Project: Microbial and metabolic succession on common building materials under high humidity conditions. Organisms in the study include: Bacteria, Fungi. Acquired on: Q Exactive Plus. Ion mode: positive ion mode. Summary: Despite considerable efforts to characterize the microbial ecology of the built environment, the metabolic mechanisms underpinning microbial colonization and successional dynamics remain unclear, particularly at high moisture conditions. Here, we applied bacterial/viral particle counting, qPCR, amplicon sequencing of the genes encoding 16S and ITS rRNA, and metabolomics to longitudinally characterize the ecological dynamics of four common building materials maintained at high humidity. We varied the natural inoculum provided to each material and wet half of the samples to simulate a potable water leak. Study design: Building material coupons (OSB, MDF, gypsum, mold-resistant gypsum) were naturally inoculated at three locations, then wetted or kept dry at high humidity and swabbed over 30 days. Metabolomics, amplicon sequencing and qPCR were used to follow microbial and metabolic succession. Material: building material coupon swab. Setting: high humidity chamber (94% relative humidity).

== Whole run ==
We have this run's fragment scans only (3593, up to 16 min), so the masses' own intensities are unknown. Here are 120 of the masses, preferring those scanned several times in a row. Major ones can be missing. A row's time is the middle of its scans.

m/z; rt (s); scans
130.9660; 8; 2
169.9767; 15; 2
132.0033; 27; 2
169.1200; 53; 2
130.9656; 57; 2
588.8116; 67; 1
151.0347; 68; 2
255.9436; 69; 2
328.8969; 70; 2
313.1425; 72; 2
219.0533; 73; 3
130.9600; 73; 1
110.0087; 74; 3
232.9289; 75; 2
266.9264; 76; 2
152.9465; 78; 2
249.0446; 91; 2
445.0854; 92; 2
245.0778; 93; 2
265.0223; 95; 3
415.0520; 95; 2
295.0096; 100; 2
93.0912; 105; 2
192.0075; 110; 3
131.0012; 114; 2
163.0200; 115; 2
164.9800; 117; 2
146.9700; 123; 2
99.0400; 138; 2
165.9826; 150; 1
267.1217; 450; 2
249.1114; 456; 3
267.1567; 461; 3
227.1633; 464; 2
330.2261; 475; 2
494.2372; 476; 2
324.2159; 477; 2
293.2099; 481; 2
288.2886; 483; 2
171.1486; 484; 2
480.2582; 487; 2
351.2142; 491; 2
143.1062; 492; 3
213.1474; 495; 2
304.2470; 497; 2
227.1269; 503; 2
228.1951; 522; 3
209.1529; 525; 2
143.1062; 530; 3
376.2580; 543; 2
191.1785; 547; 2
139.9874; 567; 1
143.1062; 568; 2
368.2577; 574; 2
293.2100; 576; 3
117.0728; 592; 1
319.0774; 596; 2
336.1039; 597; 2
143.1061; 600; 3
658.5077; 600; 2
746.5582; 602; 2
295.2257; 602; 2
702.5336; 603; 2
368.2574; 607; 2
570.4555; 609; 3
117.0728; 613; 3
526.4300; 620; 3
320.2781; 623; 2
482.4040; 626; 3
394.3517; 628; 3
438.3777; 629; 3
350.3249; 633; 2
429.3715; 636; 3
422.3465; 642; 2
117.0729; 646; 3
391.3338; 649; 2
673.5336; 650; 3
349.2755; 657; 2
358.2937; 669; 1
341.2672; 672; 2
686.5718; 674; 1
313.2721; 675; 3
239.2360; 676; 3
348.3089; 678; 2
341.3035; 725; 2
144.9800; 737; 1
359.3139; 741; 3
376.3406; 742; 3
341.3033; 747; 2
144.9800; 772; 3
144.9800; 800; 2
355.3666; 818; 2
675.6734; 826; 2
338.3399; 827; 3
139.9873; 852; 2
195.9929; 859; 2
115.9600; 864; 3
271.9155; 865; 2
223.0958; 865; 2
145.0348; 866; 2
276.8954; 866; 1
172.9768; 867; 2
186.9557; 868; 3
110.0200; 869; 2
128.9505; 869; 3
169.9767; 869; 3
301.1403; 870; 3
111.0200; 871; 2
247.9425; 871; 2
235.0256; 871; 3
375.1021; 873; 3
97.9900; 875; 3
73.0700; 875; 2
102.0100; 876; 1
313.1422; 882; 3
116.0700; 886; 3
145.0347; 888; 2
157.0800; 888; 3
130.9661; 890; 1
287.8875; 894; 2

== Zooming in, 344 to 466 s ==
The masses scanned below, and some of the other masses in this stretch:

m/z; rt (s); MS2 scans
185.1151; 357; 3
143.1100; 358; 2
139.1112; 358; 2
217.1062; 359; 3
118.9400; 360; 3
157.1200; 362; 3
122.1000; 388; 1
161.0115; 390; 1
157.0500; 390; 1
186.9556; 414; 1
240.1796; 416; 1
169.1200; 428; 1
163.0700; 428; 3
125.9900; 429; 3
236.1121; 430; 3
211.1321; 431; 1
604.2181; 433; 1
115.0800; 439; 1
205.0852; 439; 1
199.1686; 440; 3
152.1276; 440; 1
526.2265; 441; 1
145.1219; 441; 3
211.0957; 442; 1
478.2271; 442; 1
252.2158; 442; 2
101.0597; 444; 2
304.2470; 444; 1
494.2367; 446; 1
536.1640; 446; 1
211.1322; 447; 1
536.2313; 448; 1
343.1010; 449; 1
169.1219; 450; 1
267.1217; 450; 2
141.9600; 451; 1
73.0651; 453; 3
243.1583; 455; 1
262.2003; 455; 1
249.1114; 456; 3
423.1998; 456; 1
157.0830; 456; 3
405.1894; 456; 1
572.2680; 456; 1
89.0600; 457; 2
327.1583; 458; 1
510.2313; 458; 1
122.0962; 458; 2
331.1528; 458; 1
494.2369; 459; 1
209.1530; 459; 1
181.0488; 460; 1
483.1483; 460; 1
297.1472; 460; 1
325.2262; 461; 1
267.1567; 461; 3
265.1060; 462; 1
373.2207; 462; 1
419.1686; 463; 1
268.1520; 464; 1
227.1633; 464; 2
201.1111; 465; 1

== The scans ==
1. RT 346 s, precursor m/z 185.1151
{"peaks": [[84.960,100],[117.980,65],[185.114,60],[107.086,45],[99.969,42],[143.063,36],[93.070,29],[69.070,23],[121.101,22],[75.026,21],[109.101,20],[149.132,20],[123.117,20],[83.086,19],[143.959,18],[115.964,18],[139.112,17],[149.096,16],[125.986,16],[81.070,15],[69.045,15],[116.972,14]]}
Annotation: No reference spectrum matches. No formula scored well.

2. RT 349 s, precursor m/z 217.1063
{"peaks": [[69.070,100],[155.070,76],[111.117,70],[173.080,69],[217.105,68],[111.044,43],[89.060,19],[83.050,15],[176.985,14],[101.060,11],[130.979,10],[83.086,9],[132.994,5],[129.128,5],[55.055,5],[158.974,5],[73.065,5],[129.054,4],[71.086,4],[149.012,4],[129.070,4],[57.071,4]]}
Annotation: C10H17O5+; most likely C10H16O5 as [M+H]+. No structure assigned. (p = 0.88).
Peak formulas, by exact mass: 55.055 C4H7+ loss of C6H10O5 | 69.070 C5H9+ loss of C5H8O5 | 73.065 C4H9O+ loss of C6H8O4 | 83.050 C5H7O+ loss of C5H10O4 | 83.086 C6H11+ loss of C4H6O5 | 89.060 C4H9O2+ loss of C6H8O3 | 101.060 C5H9O2+ loss of C5H8O3 | 111.044 C6H7O2+ loss of C4H10O3 | 111.117 C8H15+ loss of C2H2O5 | 129.054 C6H9O3+ loss of C4H8O2 | 129.128 C8H17O+ loss of C2O4 | 155.070 C8H11O3+ loss of C2H6O2 | 173.080 C8H13O4+ loss of C2H4O | 217.105 C10H17O5+ (precursor)

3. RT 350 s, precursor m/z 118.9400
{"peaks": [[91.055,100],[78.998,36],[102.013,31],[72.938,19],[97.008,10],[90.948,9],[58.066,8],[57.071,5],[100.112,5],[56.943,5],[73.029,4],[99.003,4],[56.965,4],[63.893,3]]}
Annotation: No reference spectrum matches. No formula scored well.

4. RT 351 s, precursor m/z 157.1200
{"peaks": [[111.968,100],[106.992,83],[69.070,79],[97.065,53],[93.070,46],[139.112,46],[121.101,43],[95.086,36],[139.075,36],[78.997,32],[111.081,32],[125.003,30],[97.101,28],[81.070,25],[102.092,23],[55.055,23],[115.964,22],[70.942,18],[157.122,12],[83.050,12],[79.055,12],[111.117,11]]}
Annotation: Ion formula C9H17O2+; adduct and structure open. (p = 0.92).
Peak formulas, by exact mass: 55.055 C4H7+ loss of C5H10O2 | 69.070 C5H9+ loss of C4H8O2 | 79.055 C6H7+ | 81.070 C6H9+ loss of C3H8O2 | 83.050 C5H7O+ loss of C4H10O | 93.070 C7H9+ | 95.086 C7H11+ loss of C2H6O2 | 97.065 C6H9O+ loss of C3H8O | 97.101 C7H13+ loss of C2H4O2 | 111.081 C7H11O+ loss of C2H6O | 111.117 C8H15+ loss of CH2O2 | 121.101 C9H13+ loss of 2 H2O | 139.112 C9H15O+ loss of H2O | 157.122 C9H17O2+ (precursor)

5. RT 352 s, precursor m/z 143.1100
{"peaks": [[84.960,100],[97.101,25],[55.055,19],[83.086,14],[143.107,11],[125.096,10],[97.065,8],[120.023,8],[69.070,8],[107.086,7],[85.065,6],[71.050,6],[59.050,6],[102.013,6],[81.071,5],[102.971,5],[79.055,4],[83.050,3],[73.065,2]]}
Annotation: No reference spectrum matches. No formula scored well.

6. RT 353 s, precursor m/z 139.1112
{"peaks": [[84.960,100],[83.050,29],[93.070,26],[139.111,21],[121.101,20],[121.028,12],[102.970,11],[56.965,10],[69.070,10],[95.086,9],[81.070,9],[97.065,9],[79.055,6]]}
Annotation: Ion formula C9H15O+; adduct and structure open. Much of the strong signal is not assigned to this ion.

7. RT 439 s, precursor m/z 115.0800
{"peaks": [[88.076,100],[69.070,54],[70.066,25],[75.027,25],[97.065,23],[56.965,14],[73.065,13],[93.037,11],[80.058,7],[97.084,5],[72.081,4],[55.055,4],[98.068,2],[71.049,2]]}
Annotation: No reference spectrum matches. No formula scored well.

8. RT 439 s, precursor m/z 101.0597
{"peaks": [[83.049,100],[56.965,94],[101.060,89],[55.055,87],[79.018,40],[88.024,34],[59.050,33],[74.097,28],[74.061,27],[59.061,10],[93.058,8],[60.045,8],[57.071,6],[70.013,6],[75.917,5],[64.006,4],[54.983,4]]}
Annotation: Ion formula C5H9O2+; adduct and structure open. May be an in-source fragment.

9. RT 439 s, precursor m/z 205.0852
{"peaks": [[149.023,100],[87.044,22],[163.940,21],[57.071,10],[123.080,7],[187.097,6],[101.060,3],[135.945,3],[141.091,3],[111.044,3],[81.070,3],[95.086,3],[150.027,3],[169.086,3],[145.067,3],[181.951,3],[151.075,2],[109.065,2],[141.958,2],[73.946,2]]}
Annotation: [M+H-H2O]+ of C12H14O4; best candidate, uncertain: Monobutyl phthalate, CCCCOC(=O)c1ccccc1C(=O)O. (p = 0.64).
Candidates for C12H14O4 [M+H-H2O]+, with the chance of each: Monobutyl phthalate, CCCCOC(=O)c1ccccc1C(=O)O, p=0.64 | not listed, p=0.36
Peak formulas, by exact mass: 57.071 C4H9+ loss of C8H4O3 | 87.044 C4H7O2+ loss of C8H6O | 123.080 C8H11O+ loss of C4H2O2 | 149.023 C8H5O3+ loss of C4H8

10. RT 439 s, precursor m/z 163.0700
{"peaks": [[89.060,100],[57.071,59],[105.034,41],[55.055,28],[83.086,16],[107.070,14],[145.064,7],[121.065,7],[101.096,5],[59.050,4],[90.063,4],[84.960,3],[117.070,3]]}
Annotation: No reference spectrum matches. No formula scored well. Fragments with one fitting formula: 107.070 C4H11O3+, 89.060 C4H9O2+. Possible markers: 89.060 (polyethylene glycol unit).

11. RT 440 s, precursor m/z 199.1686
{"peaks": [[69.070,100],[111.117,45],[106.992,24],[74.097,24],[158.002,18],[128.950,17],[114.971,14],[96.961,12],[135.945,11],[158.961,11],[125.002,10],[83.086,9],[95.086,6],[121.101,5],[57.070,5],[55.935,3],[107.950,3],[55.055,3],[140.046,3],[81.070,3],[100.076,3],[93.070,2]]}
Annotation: Tentative composition C12H23O2+. This scan alone may not settle the call. (p = 0.89).
Peak formulas, by exact mass: 57.070 C4H9+ loss of C8H14O2 | 69.070 C5H9+ loss of C7H14O2 | 83.086 C6H11+ loss of C6H12O2 | 95.086 C7H11+ loss of C5H12O2 | 111.117 C8H15+ loss of C4H8O2 | 121.101 C9H13+

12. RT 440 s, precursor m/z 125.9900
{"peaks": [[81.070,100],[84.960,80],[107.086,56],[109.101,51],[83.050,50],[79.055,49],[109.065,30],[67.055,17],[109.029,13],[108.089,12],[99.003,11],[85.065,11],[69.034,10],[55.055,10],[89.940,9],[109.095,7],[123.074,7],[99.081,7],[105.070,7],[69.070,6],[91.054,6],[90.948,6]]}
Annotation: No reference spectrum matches. No formula scored well.

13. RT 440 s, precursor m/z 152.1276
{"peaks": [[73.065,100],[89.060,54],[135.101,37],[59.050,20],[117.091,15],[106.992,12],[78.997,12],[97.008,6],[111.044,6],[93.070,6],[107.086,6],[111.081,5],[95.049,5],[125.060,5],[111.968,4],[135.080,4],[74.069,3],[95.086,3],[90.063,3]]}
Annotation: [M+NH4]+ of C6H14O3; a weak lead is 2-(2-Ethoxyethoxy)ethanol, CCOCCOCCO or something close to it. (p = 0.51). Likely class: Organooxygen compounds.
Candidates for C6H14O3 [M+NH4]+, with the chance of each: 2-(2-Ethoxyethoxy)ethanol, CCOCCOCCO, p=0.50 | not listed, p=0.50
Peak formulas, by exact mass: 59.050 C3H7O+ | 73.065 C4H9O+ | 89.060 C4H9O2+ | 117.091 C6H13O2+ loss of H2O + NH3 | 135.101 C6H15O3+ loss of NH3

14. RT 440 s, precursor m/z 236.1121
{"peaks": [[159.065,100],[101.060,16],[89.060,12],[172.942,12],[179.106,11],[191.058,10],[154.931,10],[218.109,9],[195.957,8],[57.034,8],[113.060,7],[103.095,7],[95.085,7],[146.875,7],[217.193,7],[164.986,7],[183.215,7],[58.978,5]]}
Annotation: [M+NH4]+ of C9H14O6; best candidate, uncertain: triacetin, CC(=O)OCC(COC(C)=O)OC(C)=O. (p = 0.55).
Candidates for C9H14O6 [M+NH4]+, with the chance of each: triacetin, CC(=O)OCC(COC(C)=O)OC(C)=O, p=0.55 | 1,1-diacetyloxypropan-2-yl acetate, CC(=O)OC(C)C(OC(C)=O)OC(C)=O, p=0.07 | not listed, p=0.38
Peak formulas, by exact mass: 57.034 C3H5O+ loss of C6H13NO5 | 89.060 C4H9O2+ loss of C5H9NO4 | 95.085 C7H11+ loss of C2H7NO6 | 101.060 C5H9O2+ loss of C4H9NO4 | 113.060 C6H9O2+ loss of C3H9NO4 | 159.065 C7H11O4+ loss of C2H7NO2

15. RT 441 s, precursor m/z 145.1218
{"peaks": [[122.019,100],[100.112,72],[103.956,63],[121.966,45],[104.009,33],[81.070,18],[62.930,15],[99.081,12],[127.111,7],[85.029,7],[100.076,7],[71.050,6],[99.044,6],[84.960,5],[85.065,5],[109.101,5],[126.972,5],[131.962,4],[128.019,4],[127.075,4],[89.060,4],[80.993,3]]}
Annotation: C8H17O2+; most likely C8H16O2 as [M+H]+. No structure assigned. Much of the strong signal is not assigned to this ion.

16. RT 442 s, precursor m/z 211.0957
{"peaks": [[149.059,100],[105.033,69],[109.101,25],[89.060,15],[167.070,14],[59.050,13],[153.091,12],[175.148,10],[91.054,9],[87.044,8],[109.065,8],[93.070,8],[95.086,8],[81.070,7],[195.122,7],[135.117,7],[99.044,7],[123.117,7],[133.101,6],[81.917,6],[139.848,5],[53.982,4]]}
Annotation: [M+H]+ of C11H14O4, probably 2-(2-Hydroxyethoxy)ethyl benzoate, O=C(OCCOCCO)c1ccccc1. (p = 0.80). Likely class: Benzene and substituted derivatives.
Candidates for C11H14O4 [M+H]+, with the chance of each: 2-(2-Hydroxyethoxy)ethyl benzoate, O=C(OCCOCCO)c1ccccc1, p=0.80 | not listed, p=0.20
Peak formulas, by exact mass: 59.050 C3H7O+ loss of C8H8O3 | 81.070 C6H9+ loss of C5H6O4 | 87.044 C4H7O2+ loss of C7H8O2 | 89.060 C4H9O2+ loss of C7H6O2 | 91.054 C7H7+ loss of C4H8O4 | 93.070 C7H9+ loss of C4H6O4 | 95.086 C7H11+ loss of C4H4O4 | 99.044 C5H7O2+ loss of C6H8O2 | 105.033 C7H5O+ benzoyl | 109.065 C7H9O+ loss of C4H6O3 | 109.101 C8H13+ loss of C3H2O4 | 123.117 C9H15+ loss of C2O4 | 133.101 C10H13+ loss of CH2O4 | 149.059 C9H9O2+ loss of C2H6O2 | 153.091 C9H13O2+ loss of C2H2O2 | 167.070 C9H11O3+ loss of C2H4O

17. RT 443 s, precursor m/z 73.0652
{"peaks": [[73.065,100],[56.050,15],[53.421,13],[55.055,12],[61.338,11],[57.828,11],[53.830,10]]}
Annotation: Ion formula C4H9O+; adduct and structure open. This scan alone may not settle the call.

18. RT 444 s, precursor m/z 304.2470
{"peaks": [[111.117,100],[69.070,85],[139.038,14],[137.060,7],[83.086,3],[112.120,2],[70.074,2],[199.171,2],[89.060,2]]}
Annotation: [M+NH4]+ of C16H30O4; best candidate, uncertain: 2,2,4-Trimethyl-1,3-pentadienol diisobutyrate, CC(C)C(=O)OCC(C)(C)C(OC(=O)C(C)C)C(C)C. (p = 0.65). Likely class: Carboxylic acids and derivatives.
Candidates for C16H30O4 [M+NH4]+, with the chance of each: 2,2,4-Trimethyl-1,3-pentadienol diisobutyrate, CC(C)C(=O)OCC(C)(C)C(OC(=O)C(C)C)C(C)C, p=0.65 | (3-butanoyloxy-2,2,4-trimethylpentyl) butanoate, CCCC(=O)OCC(C)(C)C(OC(=O)CCC)C(C)C, p=0.04 | not listed, p=0.31
Peak formulas, by exact mass: 69.070 C5H9+ | 111.117 C8H15+ loss of C8H19NO4 | 137.060 C8H9O2+

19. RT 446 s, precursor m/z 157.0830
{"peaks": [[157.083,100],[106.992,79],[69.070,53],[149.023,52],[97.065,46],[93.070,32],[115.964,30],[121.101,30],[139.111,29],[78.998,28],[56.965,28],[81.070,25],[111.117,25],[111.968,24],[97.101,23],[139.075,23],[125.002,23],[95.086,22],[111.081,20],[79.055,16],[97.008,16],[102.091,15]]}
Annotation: Tentative composition C6H14NaO3+. This scan alone may not settle the call. Much of the strong signal is not assigned to this ion.

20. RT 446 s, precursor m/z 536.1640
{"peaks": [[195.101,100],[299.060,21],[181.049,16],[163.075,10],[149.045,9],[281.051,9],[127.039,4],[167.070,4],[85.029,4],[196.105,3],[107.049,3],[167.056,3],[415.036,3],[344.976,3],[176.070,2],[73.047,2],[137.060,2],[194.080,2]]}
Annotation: Reads as siloxane background ion. This scan alone may not settle the call. (p = 0.93)

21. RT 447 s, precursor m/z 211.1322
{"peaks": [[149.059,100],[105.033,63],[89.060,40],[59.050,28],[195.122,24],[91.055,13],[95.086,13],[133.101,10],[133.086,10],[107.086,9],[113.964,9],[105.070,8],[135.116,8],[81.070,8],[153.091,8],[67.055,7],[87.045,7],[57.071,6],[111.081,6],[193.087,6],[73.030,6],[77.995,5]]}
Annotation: C12H19O3+; most likely C12H18O3 as [M+H]+. No structure assigned. (p = 0.87).
Peak formulas, by exact mass: 57.071 C4H9+ loss of C8H10O3 | 59.050 C3H7O+ loss of C9H12O2 | 67.055 C5H7+ loss of C7H12O3 | 81.070 C6H9+ loss of C6H10O3 | 87.045 C4H7O2+ loss of C8H12O | 91.055 C7H7+ loss of C5H12O3 | 95.086 C7H11+ loss of C5H8O3 | 105.033 C7H5O+ | 105.070 C8H9+ loss of C4H10O3 | 107.086 C8H11+ loss of C4H8O3 | 111.081 C7H11O+ loss of C5H8O2 | 133.101 C10H13+ loss of C2H6O3 | 135.116 C10H15+ loss of C2H4O3 | 149.059 C9H9O2+ | 153.091 C9H13O2+ loss of C3H6O

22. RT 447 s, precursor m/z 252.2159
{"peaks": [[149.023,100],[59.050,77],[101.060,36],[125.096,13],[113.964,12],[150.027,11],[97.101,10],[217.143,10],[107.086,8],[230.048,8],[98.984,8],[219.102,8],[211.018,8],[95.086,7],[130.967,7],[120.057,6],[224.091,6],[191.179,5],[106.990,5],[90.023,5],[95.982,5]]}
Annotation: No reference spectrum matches. No formula scored well.

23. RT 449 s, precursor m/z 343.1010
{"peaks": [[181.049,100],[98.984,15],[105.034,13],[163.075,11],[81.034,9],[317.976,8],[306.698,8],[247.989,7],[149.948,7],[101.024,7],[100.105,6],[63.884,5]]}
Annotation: [M+H-H2O]+ of C15H20O10; a weak lead is COc1cc(C(=O)OCC2OC(O)C(O)C(O)C2O)cc(OC)c1O or something close to it. (p = 0.69).
Peak formulas, by exact mass: 81.034 C5H5O+ | 101.024 C4H5O3+ | 105.034 C7H5O+ | 163.075 C10H11O2+ loss of C5H8O7 | 181.049 C9H9O4+ loss of C6H10O5

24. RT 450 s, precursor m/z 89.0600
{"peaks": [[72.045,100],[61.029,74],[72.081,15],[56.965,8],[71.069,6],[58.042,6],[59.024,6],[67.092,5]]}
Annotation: Tentative composition C4H9O2+. This scan alone may not settle the call. Much of the strong signal is not assigned to this ion.

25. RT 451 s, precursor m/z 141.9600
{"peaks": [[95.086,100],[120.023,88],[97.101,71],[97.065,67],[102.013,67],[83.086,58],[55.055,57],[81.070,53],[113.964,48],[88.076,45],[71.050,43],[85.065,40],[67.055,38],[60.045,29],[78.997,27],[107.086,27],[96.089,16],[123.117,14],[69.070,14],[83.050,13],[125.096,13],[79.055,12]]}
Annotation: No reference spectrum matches. No formula scored well.

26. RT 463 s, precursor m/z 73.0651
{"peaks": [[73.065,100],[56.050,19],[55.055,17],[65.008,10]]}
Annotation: Tentative composition C4H9O+.

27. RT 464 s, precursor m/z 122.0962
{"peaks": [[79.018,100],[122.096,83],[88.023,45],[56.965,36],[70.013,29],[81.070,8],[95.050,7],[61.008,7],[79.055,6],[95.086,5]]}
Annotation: Ion formula C8H12N+; adduct and structure open. This scan alone may not settle the call. Much of the strong signal is not assigned to this ion.

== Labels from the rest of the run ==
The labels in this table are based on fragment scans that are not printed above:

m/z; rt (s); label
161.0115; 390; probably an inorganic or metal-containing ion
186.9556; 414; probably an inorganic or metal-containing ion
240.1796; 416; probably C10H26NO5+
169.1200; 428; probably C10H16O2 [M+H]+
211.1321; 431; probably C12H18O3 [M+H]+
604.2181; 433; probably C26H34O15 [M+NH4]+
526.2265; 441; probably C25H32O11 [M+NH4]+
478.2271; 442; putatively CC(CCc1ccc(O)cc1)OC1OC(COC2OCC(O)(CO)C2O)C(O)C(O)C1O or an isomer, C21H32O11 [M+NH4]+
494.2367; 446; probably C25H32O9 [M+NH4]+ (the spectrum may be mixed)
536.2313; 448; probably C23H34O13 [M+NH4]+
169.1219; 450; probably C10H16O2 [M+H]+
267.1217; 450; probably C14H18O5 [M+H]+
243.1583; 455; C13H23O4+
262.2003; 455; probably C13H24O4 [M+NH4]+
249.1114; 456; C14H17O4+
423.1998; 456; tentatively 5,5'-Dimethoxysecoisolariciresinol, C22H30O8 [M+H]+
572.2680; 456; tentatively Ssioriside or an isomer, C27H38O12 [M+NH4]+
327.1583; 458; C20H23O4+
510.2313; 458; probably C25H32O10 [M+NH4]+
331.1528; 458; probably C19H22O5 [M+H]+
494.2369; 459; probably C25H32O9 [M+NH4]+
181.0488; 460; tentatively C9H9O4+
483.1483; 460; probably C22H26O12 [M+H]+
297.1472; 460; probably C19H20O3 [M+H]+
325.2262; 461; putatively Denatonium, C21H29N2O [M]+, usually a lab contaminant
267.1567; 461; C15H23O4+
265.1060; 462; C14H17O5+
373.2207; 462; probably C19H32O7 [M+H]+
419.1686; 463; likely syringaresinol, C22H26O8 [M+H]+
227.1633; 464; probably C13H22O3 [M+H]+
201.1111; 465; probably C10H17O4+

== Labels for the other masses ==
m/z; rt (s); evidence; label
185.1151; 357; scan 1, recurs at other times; unassigned (perhaps background, or a peak's tail)
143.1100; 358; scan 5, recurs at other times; unassigned (perhaps background, or a peak's tail)
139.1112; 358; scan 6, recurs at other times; probably C9H15O+ (the spectrum may be mixed) (perhaps background, or a peak's tail)
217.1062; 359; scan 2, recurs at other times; probably C10H16O5 [M+H]+ (perhaps background, or a peak's tail)
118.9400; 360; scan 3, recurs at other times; unassigned (perhaps background, or a peak's tail)
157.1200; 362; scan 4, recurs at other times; C9H17O2+ (perhaps background, or a peak's tail)
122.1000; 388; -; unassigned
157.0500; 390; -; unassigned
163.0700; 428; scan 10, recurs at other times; unassigned (perhaps background, or a peak's tail)
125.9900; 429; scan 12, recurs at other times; unassigned (perhaps background, or a peak's tail)
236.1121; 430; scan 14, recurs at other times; tentatively triacetin, C9H14O6 [M+NH4]+ (perhaps background, or a peak's tail)
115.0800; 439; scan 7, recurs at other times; unassigned (perhaps background, or a peak's tail)
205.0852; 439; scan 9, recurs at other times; tentatively Monobutyl phthalate, C12H14O4 [M+H-H2O]+, usually a lab contaminant (perhaps background, or a peak's tail)
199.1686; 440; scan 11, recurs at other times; tentatively C12H23O2+ (perhaps background, or a peak's tail)
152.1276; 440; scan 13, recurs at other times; tentatively 2-(2-Ethoxyethoxy)ethanol or an isomer, C6H14O3 [M+NH4]+, usually a lab contaminant (perhaps background, or a peak's tail)
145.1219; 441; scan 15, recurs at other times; probably C8H16O2 [M+H]+ (the spectrum may be mixed) (perhaps background, or a peak's tail)
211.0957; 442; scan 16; likely 2-(2-Hydroxyethoxy)ethyl benzoate, C11H14O4 [M+H]+, usually a lab contaminant
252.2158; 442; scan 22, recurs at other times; unassigned (perhaps background, or a peak's tail)
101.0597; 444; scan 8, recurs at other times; probably C5H9O2+ (perhaps background, or a peak's tail)
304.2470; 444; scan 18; tentatively 2,2,4-Trimethyl-1,3-pentadienol diisobutyrate, C16H30O4 [M+NH4]+, usually a lab contaminant
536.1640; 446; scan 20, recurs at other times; probably a siloxane background ion (perhaps background, or a peak's tail)
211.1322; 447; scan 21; probably C12H18O3 [M+H]+
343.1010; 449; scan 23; tentatively COc1cc(C(=O)OCC2OC(O)C(O)C(O)C2O)cc(OC)c1O or an isomer, C15H20O10 [M+H-H2O]+
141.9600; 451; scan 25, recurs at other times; unassigned (perhaps background, or a peak's tail)
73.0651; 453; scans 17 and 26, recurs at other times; probably C4H9O+ (perhaps background, or a peak's tail)
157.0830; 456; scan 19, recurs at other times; tentatively C6H14NaO3+ (the spectrum may be mixed) (perhaps background, or a peak's tail)
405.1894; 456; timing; probably [M+H-H2O]+ of the molecule that gives 423.1998 (tentatively 5,5'-Dimethoxysecoisolariciresinol)
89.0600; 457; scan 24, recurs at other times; tentatively C4H9O2+ (the spectrum may be mixed) (perhaps background, or a peak's tail)
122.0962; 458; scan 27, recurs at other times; probably C8H12N+ (the spectrum may be mixed) (perhaps background, or a peak's tail)
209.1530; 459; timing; probably [M+H-H2O]+ of the molecule that gives 227.1633 (C13H22O3)
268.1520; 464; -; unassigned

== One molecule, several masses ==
- At 456 s, 2 masses probably come from one molecule, tentatively 5,5'-Dimethoxysecoisolariciresinol (C22H30O8): 423.1998 [M+H]+ and 405.1894 [M+H-H2O]+.
- At 464 s, 2 masses probably come from one molecule, C13H22O3: 227.1633 [M+H]+ and 209.1530 [M+H-H2O]+.